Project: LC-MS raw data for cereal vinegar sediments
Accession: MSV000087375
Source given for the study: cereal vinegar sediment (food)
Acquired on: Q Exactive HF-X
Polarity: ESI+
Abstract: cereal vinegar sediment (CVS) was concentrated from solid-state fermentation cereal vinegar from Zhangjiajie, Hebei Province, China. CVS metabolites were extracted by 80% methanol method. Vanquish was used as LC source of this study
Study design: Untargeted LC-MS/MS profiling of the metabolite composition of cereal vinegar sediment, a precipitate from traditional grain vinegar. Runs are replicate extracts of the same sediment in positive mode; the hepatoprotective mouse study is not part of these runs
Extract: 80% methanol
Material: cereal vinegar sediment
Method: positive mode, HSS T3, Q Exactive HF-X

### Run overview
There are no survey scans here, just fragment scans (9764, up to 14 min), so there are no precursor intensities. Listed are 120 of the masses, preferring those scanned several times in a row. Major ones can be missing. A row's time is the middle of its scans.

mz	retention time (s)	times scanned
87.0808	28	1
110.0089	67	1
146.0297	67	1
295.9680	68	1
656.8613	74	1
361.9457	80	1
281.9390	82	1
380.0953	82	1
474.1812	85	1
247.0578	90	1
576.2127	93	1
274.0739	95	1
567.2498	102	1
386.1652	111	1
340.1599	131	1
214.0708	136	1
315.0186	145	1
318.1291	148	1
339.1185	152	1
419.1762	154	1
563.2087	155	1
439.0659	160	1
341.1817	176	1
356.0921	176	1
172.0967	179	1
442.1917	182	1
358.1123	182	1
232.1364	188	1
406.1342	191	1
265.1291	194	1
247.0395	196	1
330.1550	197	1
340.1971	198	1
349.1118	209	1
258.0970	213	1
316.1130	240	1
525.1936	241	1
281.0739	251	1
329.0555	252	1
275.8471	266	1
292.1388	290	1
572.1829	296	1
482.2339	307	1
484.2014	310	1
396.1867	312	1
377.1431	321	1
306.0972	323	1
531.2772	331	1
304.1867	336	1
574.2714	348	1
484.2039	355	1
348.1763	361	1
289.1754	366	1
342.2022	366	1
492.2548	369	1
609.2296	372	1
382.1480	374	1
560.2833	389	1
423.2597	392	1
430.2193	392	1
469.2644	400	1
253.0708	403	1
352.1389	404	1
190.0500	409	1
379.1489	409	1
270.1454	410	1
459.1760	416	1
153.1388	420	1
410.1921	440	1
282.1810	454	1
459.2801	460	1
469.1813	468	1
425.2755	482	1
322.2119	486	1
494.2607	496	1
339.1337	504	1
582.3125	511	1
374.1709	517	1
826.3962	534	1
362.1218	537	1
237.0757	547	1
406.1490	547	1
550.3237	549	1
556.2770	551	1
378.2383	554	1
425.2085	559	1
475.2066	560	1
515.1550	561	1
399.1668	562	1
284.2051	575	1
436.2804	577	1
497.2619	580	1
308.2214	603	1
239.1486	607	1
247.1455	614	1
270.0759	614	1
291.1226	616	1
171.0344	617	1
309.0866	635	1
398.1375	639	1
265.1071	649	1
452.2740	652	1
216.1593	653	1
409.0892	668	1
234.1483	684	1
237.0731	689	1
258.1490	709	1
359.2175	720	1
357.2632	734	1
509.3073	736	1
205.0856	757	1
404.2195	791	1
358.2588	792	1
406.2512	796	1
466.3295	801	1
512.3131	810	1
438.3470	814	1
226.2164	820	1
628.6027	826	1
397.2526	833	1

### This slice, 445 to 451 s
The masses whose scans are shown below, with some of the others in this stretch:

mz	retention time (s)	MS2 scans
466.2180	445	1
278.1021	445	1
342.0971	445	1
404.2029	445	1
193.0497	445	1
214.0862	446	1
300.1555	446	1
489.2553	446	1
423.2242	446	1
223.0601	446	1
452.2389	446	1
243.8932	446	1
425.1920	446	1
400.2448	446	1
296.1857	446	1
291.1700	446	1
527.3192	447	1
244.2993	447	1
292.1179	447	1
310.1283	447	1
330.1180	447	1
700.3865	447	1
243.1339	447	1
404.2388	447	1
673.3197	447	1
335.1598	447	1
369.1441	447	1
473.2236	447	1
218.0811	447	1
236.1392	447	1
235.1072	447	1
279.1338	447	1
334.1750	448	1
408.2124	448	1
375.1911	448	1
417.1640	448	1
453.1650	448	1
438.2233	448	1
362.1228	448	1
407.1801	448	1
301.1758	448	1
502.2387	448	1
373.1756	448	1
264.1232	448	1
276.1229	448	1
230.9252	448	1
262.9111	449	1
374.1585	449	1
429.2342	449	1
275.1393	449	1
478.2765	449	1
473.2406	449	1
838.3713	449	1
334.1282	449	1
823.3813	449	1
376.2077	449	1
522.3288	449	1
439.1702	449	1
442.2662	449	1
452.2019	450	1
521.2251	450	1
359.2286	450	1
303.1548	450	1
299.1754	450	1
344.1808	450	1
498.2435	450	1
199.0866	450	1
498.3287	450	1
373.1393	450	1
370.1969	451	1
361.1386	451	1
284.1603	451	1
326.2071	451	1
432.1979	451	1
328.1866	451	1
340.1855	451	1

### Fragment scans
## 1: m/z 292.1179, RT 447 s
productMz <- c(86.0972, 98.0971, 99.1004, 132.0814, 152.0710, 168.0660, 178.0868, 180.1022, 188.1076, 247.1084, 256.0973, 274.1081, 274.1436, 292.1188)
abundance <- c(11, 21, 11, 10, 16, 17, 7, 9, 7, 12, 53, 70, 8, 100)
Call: Ion formula C15H18NO5+; adduct and structure open. Confidence 0.99.
Peak assignments:
  m/z 86.0972 C5H12N+
  m/z 98.0971 C6H12N+
  m/z 132.0814 C9H10N+
  m/z 152.0710 C8H10NO2+
  m/z 168.0660 C8H10NO3+
  m/z 178.0868 C10H12NO2+
  m/z 180.1022 C10H14NO2+
  m/z 188.1076 C12H14NO+
  m/z 256.0973 C15H14NO3+ loss of 2 H2O
  m/z 274.1081 C15H16NO4+ loss of H2O
  m/z 292.1188 C15H18NO5+ precursor

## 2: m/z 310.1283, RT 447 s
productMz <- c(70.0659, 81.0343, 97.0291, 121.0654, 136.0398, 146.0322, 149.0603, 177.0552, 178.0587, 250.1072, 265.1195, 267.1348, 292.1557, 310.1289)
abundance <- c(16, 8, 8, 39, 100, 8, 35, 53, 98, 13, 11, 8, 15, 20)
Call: Ion C15H20NO6+, likely [M+H]+ of C15H19NO6; structure open. Confidence 0.85.
Peak assignments:
  m/z 70.0659 C4H8N+
  m/z 81.0343 C5H5O+
  m/z 97.0291 C5H5O2+
  m/z 121.0654 C8H9O+
  m/z 136.0398 C7H6NO2+
  m/z 149.0603 C9H9O2+
  m/z 177.0552 C10H9O3+
  m/z 310.1289 C15H20NO6+ precursor

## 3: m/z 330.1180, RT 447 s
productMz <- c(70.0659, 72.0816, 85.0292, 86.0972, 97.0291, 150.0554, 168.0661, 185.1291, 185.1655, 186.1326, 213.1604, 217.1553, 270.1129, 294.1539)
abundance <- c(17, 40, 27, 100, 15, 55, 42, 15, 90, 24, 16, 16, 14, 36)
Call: [M+H]+ of C14H19NO8; probably Lithospermoside, N#CC=C1C=CC(O)C(O)C1OC1OC(CO)C(O)C(O)C1O or a near isomer. Confidence 0.71.
Chance of each structure for C14H19NO8 [M+H]+:
  0.16 Lithospermoside, N#CC=C1C=CC(O)C(O)C1OC1OC(CO)C(O)C(O)C1O
  0.84 something else
Peak assignments:
  m/z 70.0659 C4H8N+
  m/z 72.0816 C4H10N+
  m/z 85.0292 C4H5O2+
  m/z 86.0972 C5H12N+
  m/z 97.0291 C5H5O2+
  m/z 150.0554 C8H8NO2+
  m/z 168.0661 C8H10NO3+

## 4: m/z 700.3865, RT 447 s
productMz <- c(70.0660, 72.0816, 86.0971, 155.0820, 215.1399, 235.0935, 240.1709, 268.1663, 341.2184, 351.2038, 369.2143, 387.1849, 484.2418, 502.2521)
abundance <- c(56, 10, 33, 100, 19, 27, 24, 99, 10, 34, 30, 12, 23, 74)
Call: Small ions: 155.0820 C7H11N2O2+, 86.0971 C5H12N+, 72.0816 C4H10N+, 70.0660 C4H8N+.

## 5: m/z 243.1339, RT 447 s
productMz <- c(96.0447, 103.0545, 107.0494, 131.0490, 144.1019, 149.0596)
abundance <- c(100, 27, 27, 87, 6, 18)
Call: Ion formula C11H19N2O4+; adduct and structure open. This ion alone may not settle the call. Confidence 0.94.
Peak assignments:
  m/z 96.0447 C5H6NO+
  m/z 103.0545 C8H7+
  m/z 107.0494 C7H7O+
  m/z 131.0490 C9H7O+
  m/z 144.1019 C7H14NO2+ loss of C4H5NO2
  m/z 149.0596 C9H9O2+

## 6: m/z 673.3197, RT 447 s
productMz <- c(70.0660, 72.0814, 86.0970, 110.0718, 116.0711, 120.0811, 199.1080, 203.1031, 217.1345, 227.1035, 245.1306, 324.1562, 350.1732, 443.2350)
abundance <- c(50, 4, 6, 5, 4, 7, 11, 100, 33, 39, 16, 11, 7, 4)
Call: Tentative composition C32H45N6O10+. Confidence 0.54.
Peak assignments:
  m/z 70.0660 C4H8N+
  m/z 86.0970 C5H12N+
  m/z 110.0718 C5H8N3+
  m/z 116.0711 C5H10NO2+
  m/z 120.0811 C8H10N+
  m/z 199.1080 C9H15N2O3+
  m/z 203.1031 C8H15N2O4+
  m/z 217.1345 C13H17N2O+
  m/z 227.1035 C10H15N2O4+
  m/z 245.1306 C14H17N2O2+
  m/z 324.1562 C15H22N3O5+
  m/z 350.1732 C17H24N3O5+
  m/z 443.2350 C28H31N2O3+

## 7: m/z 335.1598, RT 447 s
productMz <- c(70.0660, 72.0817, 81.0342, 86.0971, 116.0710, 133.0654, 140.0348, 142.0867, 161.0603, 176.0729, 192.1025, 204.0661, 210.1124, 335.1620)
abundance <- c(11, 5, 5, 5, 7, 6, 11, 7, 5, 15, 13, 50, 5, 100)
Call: Ion C17H23N2O5+, likely [M+H]+ of C17H22N2O5; structure open. Confidence 0.84. Likely class: Carboxylic acids and derivatives.
Peak assignments:
  m/z 70.0660 C4H8N+
  m/z 72.0817 C4H10N+
  m/z 81.0342 C5H5O+
  m/z 86.0971 C5H12N+
  m/z 116.0710 C5H10NO2+
  m/z 133.0654 C9H9O+
  m/z 140.0348 C6H6NO3+
  m/z 142.0867 C7H12NO2+
  m/z 161.0603 C10H9O2+
  m/z 192.1025 C11H14NO2+
  m/z 204.0661 C11H10NO3+
  m/z 335.1620 C17H23N2O5+ precursor

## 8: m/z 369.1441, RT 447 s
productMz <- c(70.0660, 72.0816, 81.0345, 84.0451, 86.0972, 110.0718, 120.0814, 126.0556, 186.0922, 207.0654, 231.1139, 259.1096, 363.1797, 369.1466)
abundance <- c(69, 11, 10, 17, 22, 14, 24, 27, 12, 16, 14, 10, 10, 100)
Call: Tentative composition C20H21N2O5+. This spectrum alone may not be enough to confirm it. Confidence 0.51.
Peak assignments:
  m/z 70.0660 C4H8N+
  m/z 72.0816 C4H10N+
  m/z 81.0345 C5H5O+
  m/z 84.0451 C4H6NO+
  m/z 86.0972 C5H12N+
  m/z 120.0814 C8H10N+
  m/z 126.0556 C6H8NO2+
  m/z 186.0922 C12H12NO+
  m/z 207.0654 C11H11O4+
  m/z 231.1139 C13H15N2O2+
  m/z 259.1096 C14H15N2O3+
  m/z 369.1466 C20H21N2O5+ precursor

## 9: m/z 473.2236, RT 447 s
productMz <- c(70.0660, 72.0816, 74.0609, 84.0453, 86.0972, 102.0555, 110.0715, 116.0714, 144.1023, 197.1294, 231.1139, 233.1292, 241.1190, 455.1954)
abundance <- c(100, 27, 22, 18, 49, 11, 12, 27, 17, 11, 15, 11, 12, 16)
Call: Small ions: 144.1023 C7H14NO2+, 116.0714 C5H10NO2+, 110.0715 C5H8N3+, 102.0555 C4H8NO2+, 86.0972 C5H12N+, 84.0453 C4H6NO+, 74.0609 C3H8NO+, 72.0816 C4H10N+, 70.0660 C4H8N+. Tentative formulas, best first: C20H33N4O9+ 0.15.

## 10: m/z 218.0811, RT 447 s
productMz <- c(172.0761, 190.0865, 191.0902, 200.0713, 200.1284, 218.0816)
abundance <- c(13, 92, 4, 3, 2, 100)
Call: Ion formula C12H12NO3+; adduct and structure open. Confidence 1.00. Likely class: Quinolines and derivatives.
Peak assignments:
  m/z 172.0761 C11H10NO+ loss of CH2O2
  m/z 190.0865 C11H12NO2+ loss of CO
  m/z 218.0816 C12H12NO3+ precursor

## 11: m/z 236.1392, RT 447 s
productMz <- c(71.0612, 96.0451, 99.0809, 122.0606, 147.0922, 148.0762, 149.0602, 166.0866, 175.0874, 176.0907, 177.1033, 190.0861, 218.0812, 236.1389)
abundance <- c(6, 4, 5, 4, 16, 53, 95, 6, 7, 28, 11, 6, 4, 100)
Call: Tentative formulas, best first: C12H18N3O2+ 0.89. Under C12H18N3O2+: peaks explained: 177.1033 C10H13N2O+, 175.0874 C10H11N2O+, 166.0866 C9H12NO2+, 149.0602 C9H9O2+, 148.0762 C9H10NO+, 147.0922 C9H11N2+, 122.0606 C7H8NO+, 99.0809 C6H11O+, 96.0451 C5H6NO+, 71.0612 C3H7N2+.

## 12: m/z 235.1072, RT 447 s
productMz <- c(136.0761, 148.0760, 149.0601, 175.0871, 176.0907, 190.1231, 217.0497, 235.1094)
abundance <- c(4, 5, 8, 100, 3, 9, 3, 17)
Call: Ion C12H15N2O3+, likely [M+H]+ of C12H14N2O3; structure open. Confidence 0.78.
Peak assignments:
  m/z 136.0761 C8H10NO+ loss of C4H5NO2
  m/z 148.0760 C9H10NO+ loss of C3H5NO2
  m/z 149.0601 C9H9O2+ loss of C3H6N2O
  m/z 175.0871 C10H11N2O+ loss of C2H4O2
  m/z 235.1094 C12H15N2O3+ precursor

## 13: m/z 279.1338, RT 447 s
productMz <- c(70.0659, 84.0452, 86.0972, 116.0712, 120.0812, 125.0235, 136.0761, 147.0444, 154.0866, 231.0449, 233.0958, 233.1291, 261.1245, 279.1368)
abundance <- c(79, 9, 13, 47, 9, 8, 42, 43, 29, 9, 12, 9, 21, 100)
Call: Ion formula C14H19N2O4+; adduct and structure open. Confidence 1.00. Likely class: Carboxylic acids and derivatives.
Peak assignments:
  m/z 70.0659 C4H8N+
  m/z 84.0452 C4H6NO+
  m/z 86.0972 C5H12N+
  m/z 116.0712 C5H10NO2+
  m/z 120.0812 C8H10N+
  m/z 125.0235 C6H5O3+
  m/z 136.0761 C8H10NO+
  m/z 147.0444 C9H7O2+
  m/z 154.0866 C8H12NO2+
  m/z 233.1291 C13H17N2O2+ loss of CH2O2
  m/z 261.1245 C14H17N2O3+ loss of H2O
  m/z 279.1368 C14H19N2O4+ precursor

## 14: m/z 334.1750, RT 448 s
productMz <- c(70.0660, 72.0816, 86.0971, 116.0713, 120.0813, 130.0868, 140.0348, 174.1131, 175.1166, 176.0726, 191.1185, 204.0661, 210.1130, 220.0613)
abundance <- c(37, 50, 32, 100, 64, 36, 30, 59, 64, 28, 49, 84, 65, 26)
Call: Tentative formulas, best first: C17H24N3O4+ 0.52. Top candidate: [M+H]+ of C17H23N3O4. Under C17H24N3O4+: fragments: 220.0613 C11H10NO4+, 210.1130 C11H16NO3+, 204.0661 C11H10NO3+, 191.1185 C11H15N2O+, 174.1131 C8H16NO3+, 140.0348 C6H6NO3+, 130.0868 C6H12NO2+, 120.0813 C8H10N+, 116.0713 C5H10NO2+, 86.0971 C5H12N+, 72.0816 C4H10N+, 70.0660 C4H8N+.

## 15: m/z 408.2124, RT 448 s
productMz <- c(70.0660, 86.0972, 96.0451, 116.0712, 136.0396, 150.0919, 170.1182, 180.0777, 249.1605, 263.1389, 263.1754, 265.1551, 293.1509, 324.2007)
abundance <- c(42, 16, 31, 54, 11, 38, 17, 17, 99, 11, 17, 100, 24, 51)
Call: Small ions: 170.1182 C9H16NO2+, 150.0919 C9H12NO+, 116.0712 C5H10NO2+, 96.0451 C5H6NO+, 86.0972 C5H12N+, 70.0660 C4H8N+. Tentative formulas, best first: C20H30N3O6+ 0.37.

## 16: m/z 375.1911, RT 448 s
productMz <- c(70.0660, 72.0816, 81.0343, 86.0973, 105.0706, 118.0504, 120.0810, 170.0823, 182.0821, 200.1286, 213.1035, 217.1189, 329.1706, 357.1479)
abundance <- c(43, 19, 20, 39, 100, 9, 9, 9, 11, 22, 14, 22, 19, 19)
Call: Tentative formulas, best first: C20H27N2O5+ 0.61. Top candidate: [M+H]+ of C20H26N2O5. Under C20H27N2O5+: peaks explained: 217.1189 C9H17N2O4+, 213.1035 C13H13N2O+, 200.1286 C10H18NO3+, 182.0821 C9H12NO3+, 170.0823 C8H12NO3+, 120.0810 C8H10N+, 118.0504 C4H8NO3+, 105.0706 C8H9+, 86.0973 C5H12N+, 81.0343 C5H5O+, 72.0816 C4H10N+, 70.0660 C4H8N+.

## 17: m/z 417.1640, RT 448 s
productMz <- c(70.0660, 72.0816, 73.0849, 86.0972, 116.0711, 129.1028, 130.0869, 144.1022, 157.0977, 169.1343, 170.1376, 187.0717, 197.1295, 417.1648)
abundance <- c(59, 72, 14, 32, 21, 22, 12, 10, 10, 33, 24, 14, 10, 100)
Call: Small ions: 169.1343 C9H17N2O+, 157.0977 C7H13N2O2+, 144.1022 C7H14NO2+, 130.0869 C6H12NO2+, 129.1028 C6H13N2O+, 116.0711 C5H10NO2+, 86.0972 C5H12N+, 72.0816 C4H10N+, 70.0660 C4H8N+. Tentative formulas, best first: C21H25N2O7+ 0.17.

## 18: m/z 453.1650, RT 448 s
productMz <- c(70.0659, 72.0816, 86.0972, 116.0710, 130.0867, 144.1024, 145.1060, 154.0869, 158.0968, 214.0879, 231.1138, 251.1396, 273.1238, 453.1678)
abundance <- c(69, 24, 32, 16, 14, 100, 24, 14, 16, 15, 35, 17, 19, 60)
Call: Small ions: 158.0968 C11H12N+, 154.0869 C8H12NO2+, 144.1024 C7H14NO2+, 130.0867 C6H12NO2+, 116.0710 C5H10NO2+, 86.0972 C5H12N+, 72.0816 C4H10N+, 70.0659 C4H8N+. Tentative formulas, best first: C16H29N4O9S+ 0.09.

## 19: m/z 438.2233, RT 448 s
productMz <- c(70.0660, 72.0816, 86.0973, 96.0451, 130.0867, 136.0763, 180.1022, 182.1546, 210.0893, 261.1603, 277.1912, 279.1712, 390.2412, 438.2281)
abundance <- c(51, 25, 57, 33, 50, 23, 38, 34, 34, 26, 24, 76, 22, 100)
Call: Tentative composition C21H32N3O7+. This ion alone may not settle the call. Confidence 0.51.
Peak assignments:
  m/z 70.0660 C4H8N+
  m/z 72.0816 C4H10N+
  m/z 86.0973 C5H12N+
  m/z 96.0451 C5H6NO+
  m/z 130.0867 C6H12NO2+
  m/z 136.0763 C8H10NO+
  m/z 180.1022 C10H14NO2+
  m/z 182.1546 C11H20NO+
  m/z 261.1603 C15H21N2O2+
  m/z 279.1712 C15H23N2O3+
  m/z 438.2281 C21H32N3O7+ precursor

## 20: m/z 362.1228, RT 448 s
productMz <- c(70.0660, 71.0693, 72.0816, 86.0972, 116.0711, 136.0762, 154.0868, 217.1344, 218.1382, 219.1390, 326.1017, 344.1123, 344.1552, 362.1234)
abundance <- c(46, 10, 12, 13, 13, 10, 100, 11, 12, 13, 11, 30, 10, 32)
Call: Small ions: 154.0868 C8H12NO2+, 136.0762 C8H10NO+, 116.0711 C5H10NO2+, 86.0972 C5H12N+, 72.0816 C4H10N+, 70.0660 C4H8N+.

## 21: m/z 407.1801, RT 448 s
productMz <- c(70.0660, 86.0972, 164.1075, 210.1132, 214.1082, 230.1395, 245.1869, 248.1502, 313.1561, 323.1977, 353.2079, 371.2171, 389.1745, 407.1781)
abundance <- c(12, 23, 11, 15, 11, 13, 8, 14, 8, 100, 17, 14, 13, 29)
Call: Tentative composition C20H27N2O7+. This ion alone may not settle the call. Confidence 0.69.
Peak assignments:
  m/z 70.0660 C4H8N+
  m/z 86.0972 C5H12N+
  m/z 164.1075 C10H14NO+
  m/z 210.1132 C11H16NO3+
  m/z 214.1082 C10H16NO4+
  m/z 230.1395 C11H20NO4+
  m/z 248.1502 C11H22NO5+
  m/z 313.1561 C18H21N2O3+ loss of C2H6O4
  m/z 323.1977 C17H27N2O4+ loss of C3O3

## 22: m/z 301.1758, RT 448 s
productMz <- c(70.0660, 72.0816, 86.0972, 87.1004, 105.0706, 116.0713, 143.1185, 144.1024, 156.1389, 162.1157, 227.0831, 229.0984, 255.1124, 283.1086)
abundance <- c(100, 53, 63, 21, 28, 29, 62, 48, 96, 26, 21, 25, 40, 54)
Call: Tentative composition C14H25N2O5+. This spectrum alone may not be enough to confirm it. Confidence 0.57.
Peak assignments:
  m/z 70.0660 C4H8N+
  m/z 72.0816 C4H10N+
  m/z 86.0972 C5H12N+
  m/z 105.0706 C8H9+
  m/z 116.0713 C5H10NO2+
  m/z 143.1185 C7H15N2O+
  m/z 144.1024 C7H14NO2+
  m/z 156.1389 C9H18NO+
  m/z 162.1157 C10H14N2+•

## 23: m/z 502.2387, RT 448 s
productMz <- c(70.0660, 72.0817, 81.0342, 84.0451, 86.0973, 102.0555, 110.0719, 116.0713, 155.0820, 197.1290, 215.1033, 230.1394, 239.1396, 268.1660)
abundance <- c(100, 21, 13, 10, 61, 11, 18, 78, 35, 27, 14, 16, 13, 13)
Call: Small ions: 155.0820 C7H11N2O2+, 116.0713 C5H10NO2+, 110.0719 C5H8N3+, 102.0555 C4H8NO2+, 86.0973 C5H12N+, 84.0451 C4H6NO+, 81.0342 C5H5O+, 72.0817 C4H10N+, 70.0660 C4H8N+. Tentative formulas, best first: C22H36N3O10+ 0.47.

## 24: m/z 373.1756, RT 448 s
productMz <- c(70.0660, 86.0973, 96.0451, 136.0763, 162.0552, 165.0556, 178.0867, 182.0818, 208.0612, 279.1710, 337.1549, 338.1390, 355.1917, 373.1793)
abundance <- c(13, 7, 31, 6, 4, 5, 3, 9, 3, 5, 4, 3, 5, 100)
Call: Tentative formulas, best first: C20H25N2O5+ 0.74. Top candidate: [M+H]+ of C20H24N2O5. Under C20H25N2O5+: assigned ions: 338.1390 C20H20NO4+, 208.0612 C10H10NO4+, 182.0818 C9H12NO3+, 178.0867 C10H12NO2+, 165.0556 C9H9O3+, 162.0552 C9H8NO2+, 136.0763 C8H10NO+, 96.0451 C5H6NO+, 86.0973 C5H12N+, 70.0660 C4H8N+.

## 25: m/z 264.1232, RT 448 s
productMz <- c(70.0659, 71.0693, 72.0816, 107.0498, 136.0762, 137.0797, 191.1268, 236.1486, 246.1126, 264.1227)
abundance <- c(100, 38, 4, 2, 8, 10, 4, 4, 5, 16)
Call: Ion C14H18NO4+, likely [M+H]+ of C14H17NO4; structure open. Confidence 0.88. Likely class: Carboxylic acids and derivatives.
Peak assignments:
  m/z 70.0659 C4H8N+
  m/z 136.0762 C8H10NO+
  m/z 246.1126 C14H16NO3+ loss of H2O
  m/z 264.1227 C14H18NO4+ precursor

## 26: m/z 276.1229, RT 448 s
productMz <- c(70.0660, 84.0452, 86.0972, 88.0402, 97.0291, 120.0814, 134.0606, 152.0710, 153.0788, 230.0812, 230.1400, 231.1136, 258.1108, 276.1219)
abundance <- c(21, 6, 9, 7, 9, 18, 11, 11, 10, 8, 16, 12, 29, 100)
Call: Mass differences fit C2H6O to 230.0812. Small ions: 152.0710 C8H10NO2+, 120.0814 C8H10N+, 97.0291 C5H5O2+, 88.0402 C3H6NO2+, 86.0972 C5H12N+, 84.0452 C4H6NO+, 70.0660 C4H8N+.

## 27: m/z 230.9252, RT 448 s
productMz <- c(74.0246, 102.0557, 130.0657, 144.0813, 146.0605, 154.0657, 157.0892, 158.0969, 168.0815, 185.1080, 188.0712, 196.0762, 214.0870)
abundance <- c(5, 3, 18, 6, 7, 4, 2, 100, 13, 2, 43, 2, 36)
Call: Unassigned.

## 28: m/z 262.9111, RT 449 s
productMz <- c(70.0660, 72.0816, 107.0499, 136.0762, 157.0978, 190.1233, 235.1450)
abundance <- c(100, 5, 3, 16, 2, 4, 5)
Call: Not annotated.

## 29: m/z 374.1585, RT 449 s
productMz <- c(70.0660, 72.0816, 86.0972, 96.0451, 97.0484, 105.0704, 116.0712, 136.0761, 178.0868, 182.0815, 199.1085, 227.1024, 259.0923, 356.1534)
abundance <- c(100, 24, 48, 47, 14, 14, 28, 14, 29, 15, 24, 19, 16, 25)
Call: Tentative composition C20H24NO6+. A better scan would help confirm this. Confidence 0.85.
Peak assignments:
  m/z 70.0660 C4H8N+
  m/z 72.0816 C4H10N+
  m/z 86.0972 C5H12N+
  m/z 96.0451 C5H6NO+
  m/z 105.0704 C8H9+
  m/z 116.0712 C5H10NO2+
  m/z 136.0761 C8H10NO+
  m/z 178.0868 C10H12NO2+
  m/z 182.0815 C9H12NO3+

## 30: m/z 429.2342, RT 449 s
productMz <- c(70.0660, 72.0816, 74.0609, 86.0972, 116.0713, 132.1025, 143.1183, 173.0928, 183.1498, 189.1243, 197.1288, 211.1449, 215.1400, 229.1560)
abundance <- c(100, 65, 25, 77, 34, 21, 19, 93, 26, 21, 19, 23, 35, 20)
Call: Tentative composition C19H33N4O7+. Confidence 0.56.
Peak assignments:
  m/z 70.0660 C4H8N+
  m/z 72.0816 C4H10N+
  m/z 74.0609 C3H8NO+
  m/z 86.0972 C5H12N+
  m/z 116.0713 C5H10NO2+
  m/z 132.1025 C6H14NO2+
  m/z 143.1183 C7H15N2O+
  m/z 173.0928 C7H13N2O3+
  m/z 183.1498 C10H19N2O+
  m/z 189.1243 C8H17N2O3+
  m/z 197.1288 C10H17N2O2+
  m/z 211.1449 C11H19N2O2+
  m/z 215.1400 C10H19N2O3+
  m/z 229.1560 C11H21N2O3+

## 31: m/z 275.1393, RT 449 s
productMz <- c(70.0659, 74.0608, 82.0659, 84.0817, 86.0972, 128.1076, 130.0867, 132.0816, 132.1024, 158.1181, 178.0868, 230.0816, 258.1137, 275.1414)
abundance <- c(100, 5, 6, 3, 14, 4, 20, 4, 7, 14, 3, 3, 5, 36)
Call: Ion formula C15H19N2O3+; adduct and structure open. Confidence 1.00.
Peak assignments:
  m/z 70.0659 C4H8N+
  m/z 74.0608 C3H8NO+
  m/z 82.0659 C5H8N+
  m/z 86.0972 C5H12N+
  m/z 128.1076 C7H14NO+
  m/z 130.0867 C6H12NO2+
  m/z 132.1024 C6H14NO2+
  m/z 258.1137 C15H16NO3+ loss of NH3
  m/z 275.1414 C15H19N2O3+ precursor

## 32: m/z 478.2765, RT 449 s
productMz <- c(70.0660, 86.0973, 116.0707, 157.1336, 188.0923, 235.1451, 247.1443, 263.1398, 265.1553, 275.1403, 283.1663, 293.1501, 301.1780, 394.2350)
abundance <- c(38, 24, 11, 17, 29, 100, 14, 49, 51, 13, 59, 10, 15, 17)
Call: Small ions: 116.0707 C5H10NO2+, 86.0973 C5H12N+, 70.0660 C4H8N+.

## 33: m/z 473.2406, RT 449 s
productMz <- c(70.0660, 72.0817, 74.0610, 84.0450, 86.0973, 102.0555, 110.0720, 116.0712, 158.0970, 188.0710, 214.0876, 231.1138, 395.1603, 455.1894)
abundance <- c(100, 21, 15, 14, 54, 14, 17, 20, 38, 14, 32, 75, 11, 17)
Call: Small ions: 158.0970 C11H12N+, 116.0712 C5H10NO2+, 110.0720 C5H8N3+, 102.0555 C4H8NO2+, 86.0973 C5H12N+, 84.0450 C4H6NO+, 72.0817 C4H10N+, 70.0660 C4H8N+.

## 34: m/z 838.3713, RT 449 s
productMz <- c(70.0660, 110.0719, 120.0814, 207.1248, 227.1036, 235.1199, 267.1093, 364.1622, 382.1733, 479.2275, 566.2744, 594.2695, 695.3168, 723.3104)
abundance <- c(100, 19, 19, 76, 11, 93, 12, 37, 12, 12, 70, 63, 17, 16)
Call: Small ions: 120.0814 C8H10N+, 110.0719 C5H8N3+, 70.0660 C4H8N+.

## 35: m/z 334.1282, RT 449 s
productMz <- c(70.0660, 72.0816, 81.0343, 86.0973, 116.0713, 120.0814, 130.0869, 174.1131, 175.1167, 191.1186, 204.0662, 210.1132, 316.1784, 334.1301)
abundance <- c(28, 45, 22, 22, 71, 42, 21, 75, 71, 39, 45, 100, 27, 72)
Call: Ion C17H20NO6+, likely [M+H]+ of C17H19NO6; structure open. Confidence 0.91.
Peak assignments:
  m/z 70.0660 C4H8N+
  m/z 72.0816 C4H10N+
  m/z 81.0343 C5H5O+
  m/z 86.0973 C5H12N+
  m/z 116.0713 C5H10NO2+
  m/z 120.0814 C8H10N+
  m/z 130.0869 C6H12NO2+
  m/z 204.0662 C11H10NO3+
  m/z 210.1132 C11H16NO3+
  m/z 334.1301 C17H20NO6+ precursor

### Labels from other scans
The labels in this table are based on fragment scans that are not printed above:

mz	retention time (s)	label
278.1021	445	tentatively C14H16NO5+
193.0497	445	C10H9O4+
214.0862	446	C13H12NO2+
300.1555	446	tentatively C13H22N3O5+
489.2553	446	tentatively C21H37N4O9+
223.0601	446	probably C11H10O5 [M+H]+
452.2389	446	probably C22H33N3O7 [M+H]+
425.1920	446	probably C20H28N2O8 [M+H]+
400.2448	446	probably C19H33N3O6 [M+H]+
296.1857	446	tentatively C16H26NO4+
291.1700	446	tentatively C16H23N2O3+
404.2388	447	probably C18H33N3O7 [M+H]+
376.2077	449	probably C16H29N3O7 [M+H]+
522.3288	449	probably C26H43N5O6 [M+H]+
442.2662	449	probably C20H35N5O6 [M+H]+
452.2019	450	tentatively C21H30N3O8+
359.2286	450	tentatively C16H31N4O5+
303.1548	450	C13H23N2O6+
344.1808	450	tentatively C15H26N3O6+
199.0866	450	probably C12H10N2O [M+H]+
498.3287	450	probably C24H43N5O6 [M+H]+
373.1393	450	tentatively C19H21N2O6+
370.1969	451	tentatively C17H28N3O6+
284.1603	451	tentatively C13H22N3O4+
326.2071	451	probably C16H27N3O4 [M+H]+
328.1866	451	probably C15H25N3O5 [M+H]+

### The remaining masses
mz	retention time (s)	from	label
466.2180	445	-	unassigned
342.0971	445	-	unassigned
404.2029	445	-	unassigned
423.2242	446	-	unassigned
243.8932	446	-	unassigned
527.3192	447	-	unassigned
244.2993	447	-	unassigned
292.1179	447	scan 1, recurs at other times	C15H18NO5+ (perhaps background, or a peak's tail)
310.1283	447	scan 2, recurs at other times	probably C15H19NO6 [M+H]+ (perhaps background, or a peak's tail)
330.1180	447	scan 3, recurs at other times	likely Lithospermoside or an isomer, C14H19NO8 [M+H]+ (perhaps background, or a peak's tail)
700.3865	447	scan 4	unassigned
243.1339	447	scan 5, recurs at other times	probably C11H19N2O4+ (perhaps background, or a peak's tail)
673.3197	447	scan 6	tentatively C32H45N6O10+
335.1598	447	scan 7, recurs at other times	probably C17H22N2O5 [M+H]+ (perhaps background, or a peak's tail)
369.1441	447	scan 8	tentatively C20H21N2O5+
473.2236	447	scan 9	unassigned
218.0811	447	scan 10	C12H12NO3+
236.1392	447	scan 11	unassigned
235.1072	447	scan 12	probably C12H14N2O3 [M+H]+
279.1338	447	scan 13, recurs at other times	C14H19N2O4+ (perhaps background, or a peak's tail)
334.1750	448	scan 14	unassigned
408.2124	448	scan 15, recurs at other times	unassigned (perhaps background, or a peak's tail)
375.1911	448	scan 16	unassigned
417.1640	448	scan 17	unassigned
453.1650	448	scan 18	unassigned
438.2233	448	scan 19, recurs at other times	tentatively C21H32N3O7+ (perhaps background, or a peak's tail)
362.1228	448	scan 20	unassigned
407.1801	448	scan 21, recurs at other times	tentatively C20H27N2O7+ (perhaps background, or a peak's tail)
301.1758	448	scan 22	tentatively C14H25N2O5+
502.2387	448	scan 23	unassigned
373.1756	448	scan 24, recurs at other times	unassigned (perhaps background, or a peak's tail)
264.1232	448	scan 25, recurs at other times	probably C14H17NO4 [M+H]+ (perhaps background, or a peak's tail)
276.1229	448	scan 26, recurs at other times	unassigned (perhaps background, or a peak's tail)
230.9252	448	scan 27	unassigned
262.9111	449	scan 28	unassigned
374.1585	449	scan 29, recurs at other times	tentatively C20H24NO6+ (perhaps background, or a peak's tail)
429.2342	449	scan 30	tentatively C19H33N4O7+
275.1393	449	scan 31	C15H19N2O3+
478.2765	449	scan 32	unassigned
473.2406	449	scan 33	unassigned
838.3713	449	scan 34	unassigned
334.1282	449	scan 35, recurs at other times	probably C17H19NO6 [M+H]+ (perhaps background, or a peak's tail)
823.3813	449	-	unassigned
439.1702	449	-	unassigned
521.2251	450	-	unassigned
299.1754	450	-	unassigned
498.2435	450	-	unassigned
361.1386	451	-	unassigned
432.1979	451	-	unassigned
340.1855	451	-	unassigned